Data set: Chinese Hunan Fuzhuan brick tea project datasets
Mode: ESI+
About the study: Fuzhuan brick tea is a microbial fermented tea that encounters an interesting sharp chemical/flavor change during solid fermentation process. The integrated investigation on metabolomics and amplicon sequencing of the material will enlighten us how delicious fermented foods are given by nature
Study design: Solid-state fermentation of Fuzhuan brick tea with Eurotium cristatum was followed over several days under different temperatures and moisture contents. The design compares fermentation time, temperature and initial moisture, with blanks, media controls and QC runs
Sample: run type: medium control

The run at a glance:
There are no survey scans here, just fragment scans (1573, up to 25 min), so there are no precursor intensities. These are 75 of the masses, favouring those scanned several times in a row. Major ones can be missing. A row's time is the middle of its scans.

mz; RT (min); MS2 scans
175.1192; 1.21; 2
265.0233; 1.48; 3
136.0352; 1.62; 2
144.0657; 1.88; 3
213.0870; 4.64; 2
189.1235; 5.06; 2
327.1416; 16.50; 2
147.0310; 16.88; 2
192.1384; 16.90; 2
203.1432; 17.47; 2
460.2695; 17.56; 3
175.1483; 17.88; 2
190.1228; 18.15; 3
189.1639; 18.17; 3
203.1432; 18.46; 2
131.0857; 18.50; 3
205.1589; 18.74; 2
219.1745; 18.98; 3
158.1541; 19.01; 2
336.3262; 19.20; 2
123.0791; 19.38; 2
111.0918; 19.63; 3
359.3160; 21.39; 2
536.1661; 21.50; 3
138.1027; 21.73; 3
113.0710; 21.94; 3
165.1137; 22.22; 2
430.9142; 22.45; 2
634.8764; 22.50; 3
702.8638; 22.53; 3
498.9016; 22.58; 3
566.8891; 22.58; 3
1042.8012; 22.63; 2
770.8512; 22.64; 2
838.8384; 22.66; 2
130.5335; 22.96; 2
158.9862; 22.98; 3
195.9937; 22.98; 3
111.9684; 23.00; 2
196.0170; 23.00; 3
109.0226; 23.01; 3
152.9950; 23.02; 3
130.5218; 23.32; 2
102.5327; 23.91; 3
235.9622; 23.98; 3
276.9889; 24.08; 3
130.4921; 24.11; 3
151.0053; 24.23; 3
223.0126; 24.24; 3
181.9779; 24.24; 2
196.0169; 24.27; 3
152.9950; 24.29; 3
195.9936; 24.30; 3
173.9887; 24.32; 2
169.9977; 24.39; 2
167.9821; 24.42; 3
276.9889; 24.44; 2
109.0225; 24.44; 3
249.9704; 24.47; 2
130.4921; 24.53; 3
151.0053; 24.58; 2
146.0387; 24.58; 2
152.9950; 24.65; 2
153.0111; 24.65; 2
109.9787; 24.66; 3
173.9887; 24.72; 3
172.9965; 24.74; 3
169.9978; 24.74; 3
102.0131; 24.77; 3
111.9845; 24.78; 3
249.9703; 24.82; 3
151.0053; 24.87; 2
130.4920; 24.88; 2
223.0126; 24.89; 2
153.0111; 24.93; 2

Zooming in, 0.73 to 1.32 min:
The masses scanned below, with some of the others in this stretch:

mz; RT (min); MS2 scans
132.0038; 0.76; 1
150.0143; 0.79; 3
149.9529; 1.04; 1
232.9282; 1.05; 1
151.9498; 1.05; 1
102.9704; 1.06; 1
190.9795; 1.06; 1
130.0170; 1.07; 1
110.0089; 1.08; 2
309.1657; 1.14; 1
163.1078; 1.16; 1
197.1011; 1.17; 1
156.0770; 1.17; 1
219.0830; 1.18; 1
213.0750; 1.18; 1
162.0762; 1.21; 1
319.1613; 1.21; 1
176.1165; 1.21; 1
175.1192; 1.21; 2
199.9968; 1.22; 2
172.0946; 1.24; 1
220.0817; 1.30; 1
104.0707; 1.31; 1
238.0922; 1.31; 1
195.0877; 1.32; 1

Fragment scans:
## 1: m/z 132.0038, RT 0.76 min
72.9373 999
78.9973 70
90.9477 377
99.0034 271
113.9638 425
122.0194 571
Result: Reads as inorganic or metal-containing ion.

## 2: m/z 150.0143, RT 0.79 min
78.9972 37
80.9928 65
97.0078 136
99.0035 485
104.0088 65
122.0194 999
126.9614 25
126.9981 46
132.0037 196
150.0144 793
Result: Precursor loses H2O to 132.0037, CO to 122.0194. No formula scored well. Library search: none.

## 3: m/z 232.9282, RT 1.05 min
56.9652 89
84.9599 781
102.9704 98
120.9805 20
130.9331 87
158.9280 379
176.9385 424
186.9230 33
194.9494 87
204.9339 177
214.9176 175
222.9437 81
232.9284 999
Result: Reads as inorganic or metal-containing ion.

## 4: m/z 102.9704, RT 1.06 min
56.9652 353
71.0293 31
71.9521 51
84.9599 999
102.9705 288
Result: Reads as inorganic or metal-containing ion.

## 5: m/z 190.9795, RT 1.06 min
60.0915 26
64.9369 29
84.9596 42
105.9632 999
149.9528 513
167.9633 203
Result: Reads as inorganic or metal-containing ion.

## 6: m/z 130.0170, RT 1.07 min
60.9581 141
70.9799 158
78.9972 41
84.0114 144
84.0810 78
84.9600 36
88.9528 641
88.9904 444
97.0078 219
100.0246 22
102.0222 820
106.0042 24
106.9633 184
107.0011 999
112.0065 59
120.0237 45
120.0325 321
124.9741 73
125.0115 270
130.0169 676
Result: Precursor loses CO to 102.0222, CH2O2 to 84.0114. No formula scored well. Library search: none.

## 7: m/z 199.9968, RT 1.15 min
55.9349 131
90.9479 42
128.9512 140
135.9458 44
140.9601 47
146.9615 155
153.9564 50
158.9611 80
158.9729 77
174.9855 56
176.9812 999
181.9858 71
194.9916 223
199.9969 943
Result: Reads as inorganic or metal-containing ion.

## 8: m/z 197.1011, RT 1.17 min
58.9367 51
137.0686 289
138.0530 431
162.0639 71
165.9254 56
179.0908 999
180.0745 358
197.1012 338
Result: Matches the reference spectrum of Arginine. Formula C6H14N4O2, ion [M+Na]+, structure C(CCNC(=N)N)C(N)C(=O)O.
Annotated peaks: 197.1012 = precursor | 180.0745 = C6H11N3NaO2+ (NH3 lost) | 179.0908 = C6H12N4NaO+ (H2O lost) | 138.0530 = C5H9NNaO2+ (CH5N3 lost) | 137.0686 = C5H10N2NaO+ (CH4N2O lost)

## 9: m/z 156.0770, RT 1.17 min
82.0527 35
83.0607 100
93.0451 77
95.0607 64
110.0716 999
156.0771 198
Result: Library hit: histidine; C6H9N3O2; [M+H]+; NC(Cc1cnc[nH]1)C(=O)O.
Annotated peaks: 156.0771 = precursor | 110.0716 = C5H8N3+ histidine immonium | 95.0607 = C5H7N2+ (CH3NO2 lost) | 93.0451 = C5H5N2+ (CH5NO2 lost) | 83.0607 = C4H7N2+ (piece *Cc1cnc[nH]1)

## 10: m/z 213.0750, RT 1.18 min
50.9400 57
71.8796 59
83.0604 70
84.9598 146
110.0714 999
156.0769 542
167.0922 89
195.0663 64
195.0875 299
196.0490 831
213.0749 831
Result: Appears at about the same time as scan 8, and the two masses fit one molecule, C6H14N4O2, as [M+Na]+ there and [M+K]+ here. Tentatively Arginine, NC(N)=NCCCC(N)C(=O)O (C6H14N4O2, [M+K]+). Class: Carboxylic acids and derivatives. This ion alone may not settle the call.
Annotated peaks: 213.0749 = precursor | 196.0490 = C6H11KN3O2+ (NH3 lost) | 156.0769 = C6H10N3O2+ | 110.0714 = C5H8N3+ | 83.0604 = C4H7N2+

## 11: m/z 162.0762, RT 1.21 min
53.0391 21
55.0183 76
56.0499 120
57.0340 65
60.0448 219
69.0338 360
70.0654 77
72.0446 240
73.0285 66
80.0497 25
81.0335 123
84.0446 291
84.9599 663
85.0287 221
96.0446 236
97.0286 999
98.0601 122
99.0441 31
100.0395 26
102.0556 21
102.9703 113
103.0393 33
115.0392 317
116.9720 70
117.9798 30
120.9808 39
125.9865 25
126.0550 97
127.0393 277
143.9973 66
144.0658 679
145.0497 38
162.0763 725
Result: Tentatively Glucosamine, NC1C(O)OC(CO)C(O)C1O or a related isomer (C6H13NO5, [M+H-H2O]+).
Annotated peaks: 162.0763 = precursor | 144.0658 = C6H10NO3+ (H2O lost) | 127.0393 = C6H7O3+ (H2O + NH3 lost) | 126.0550 = C6H8NO2+ (2 H2O lost) | 115.0392 = C5H7O3+ (CH5NO lost) | 98.0601 = C5H8NO+ (CH2O2 + H2O lost) | 97.0286 = C5H5O2+ | 96.0446 = C5H6NO+ | 85.0287 = C4H5O2+ (C2H7NO2 lost) | 84.0446 = C4H6NO+ (C2H6O3 lost) | 81.0335 = C5H5O+ | 73.0285 = C3H5O2+ (C3H7NO2 lost) | 72.0446 = C3H6NO+ (C3H6O3 lost) | 70.0654 = C4H8N+ (C2H4O4 lost) | 69.0338 = C4H5O+ (C2H7NO3 lost) | 60.0448 = C2H6NO+ | 57.0340 = C3H5O+ | 56.0499 = C3H6N+ | 55.0183 = C3H3O+
Structure candidates for C6H13NO5 [M+H-H2O]+, most likely first: Glucosamine, NC1C(O)OC(CO)C(O)C1O, p=0.34 | 1-amino-3,4,5,6-tetrahydroxyhexan-2-one, NCC(=O)C(O)C(O)C(O)CO, p=0.15 | 3-amino-3-deoxy-glucopyranose, NC1C(O)C(O)OC(CO)C1O, p=0.09 | 2-amino-3,4,5,6-tetrahydroxyhexanal, NC(C=O)C(O)C(O)C(O)CO, p=0.06 | 4-amino-2-(hydroxymethyl)oxane-2,3,5-triol, NC1C(O)COC(O)(CO)C1O, p=0.04 | something else, p=0.32

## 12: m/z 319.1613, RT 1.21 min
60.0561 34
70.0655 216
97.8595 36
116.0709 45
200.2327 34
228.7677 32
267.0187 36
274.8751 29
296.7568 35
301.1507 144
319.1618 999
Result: Ion formula C12H23N4O6+; adduct and structure open.
Annotated peaks: 319.1618 = precursor | 301.1507 = C12H21N4O5+ (H2O lost) | 116.0709 = C5H10NO2+ | 70.0655 = C4H8N+
Structure candidates for C12H22N4O6 [M+H]+, most likely first: Imidazolone A, NC(CCCN=C1NC(=O)C(CC(O)C(O)CO)N1)C(=O)O, p=0.22 | something else, p=0.78

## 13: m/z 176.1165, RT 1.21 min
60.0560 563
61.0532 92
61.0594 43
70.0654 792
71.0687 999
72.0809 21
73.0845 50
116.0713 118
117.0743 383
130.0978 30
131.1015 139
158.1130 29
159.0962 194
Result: Low-mass fragments fit 116.0713 C5H10NO2+, 70.0654 C4H8N+. No formula scored well. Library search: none.

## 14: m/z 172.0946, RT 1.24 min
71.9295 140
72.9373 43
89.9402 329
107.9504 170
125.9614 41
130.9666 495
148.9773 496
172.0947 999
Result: Reads as inorganic or metal-containing ion.

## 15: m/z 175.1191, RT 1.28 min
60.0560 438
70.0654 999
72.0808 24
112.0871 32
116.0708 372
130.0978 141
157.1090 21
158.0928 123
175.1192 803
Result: Comes out with scan 8, and together they fit one molecule, C6H14N4O2, as [M+Na]+ there and [M+H]+ here. [M+H]+ of Arginine (C6H14N4O2); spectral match. N=C(N)NCCCC(N)C(=O)O. Belongs to Organic acids and derivatives > Carboxylic acids and derivatives.
Annotated peaks: 175.1192 = precursor | 158.0928 = C6H12N3O2+ (NH3 lost) | 130.0978 = C5H12N3O+ (CH3NO lost) | 116.0708 = C5H10NO2+ (piece *CCCC(N)C(=O)O) | 112.0871 = C5H10N3+ (CH5NO2 lost) | 72.0808 = C4H10N+ | 70.0654 = C4H8N+

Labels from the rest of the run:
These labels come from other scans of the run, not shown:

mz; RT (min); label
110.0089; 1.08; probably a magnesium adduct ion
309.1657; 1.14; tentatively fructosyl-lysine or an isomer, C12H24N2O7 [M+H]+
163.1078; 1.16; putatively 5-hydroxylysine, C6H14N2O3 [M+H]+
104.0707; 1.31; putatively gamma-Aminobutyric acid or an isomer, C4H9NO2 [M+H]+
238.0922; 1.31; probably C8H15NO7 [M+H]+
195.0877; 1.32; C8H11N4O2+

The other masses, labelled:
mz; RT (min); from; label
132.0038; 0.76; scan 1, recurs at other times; probably an inorganic or metal-containing ion (perhaps background, or a peak's tail)
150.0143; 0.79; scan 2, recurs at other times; not assigned (perhaps background, or a peak's tail)
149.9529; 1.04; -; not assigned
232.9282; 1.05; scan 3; probably an inorganic or metal-containing ion
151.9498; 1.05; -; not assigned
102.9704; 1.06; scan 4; probably an inorganic or metal-containing ion
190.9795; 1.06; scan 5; probably an inorganic or metal-containing ion
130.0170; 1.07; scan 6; not assigned
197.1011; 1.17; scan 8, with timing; probably [M+Na]+ of the molecule that gives 175.1192 (putatively Arginine)
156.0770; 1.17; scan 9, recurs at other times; putatively histidine, C6H9N3O2 [M+H]+ (perhaps background, or a peak's tail)
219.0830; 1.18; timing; probably [M+2Na-H]+ of the molecule that gives 175.1192 (putatively Arginine)
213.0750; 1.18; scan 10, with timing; probably [M+K]+ of the molecule that gives 175.1192 (putatively Arginine)
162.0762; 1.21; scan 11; tentatively Glucosamine or an isomer, C6H13NO5 [M+H-H2O]+
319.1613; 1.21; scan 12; C12H23N4O6+
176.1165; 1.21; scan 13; not assigned
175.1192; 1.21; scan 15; putatively Arginine, C6H14N4O2 [M+H]+
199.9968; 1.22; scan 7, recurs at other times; probably an inorganic or metal-containing ion (perhaps background, or a peak's tail)
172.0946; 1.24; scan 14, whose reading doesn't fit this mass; not assigned
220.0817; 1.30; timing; probably [M+H-H2O]+ of the molecule that gives 238.0922 (C8H15NO7)

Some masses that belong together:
- At 1.21 min, 4 masses probably come from one molecule, putatively Arginine (C6H14N4O2): 175.1192 [M+H]+, 197.1011 [M+Na]+, 213.0750 [M+K]+ and 219.0830 [M+2Na-H]+.
- At 1.31 min, 2 masses probably come from one molecule, C8H15NO7: 238.0922 [M+H]+ and 220.0817 [M+H-H2O]+.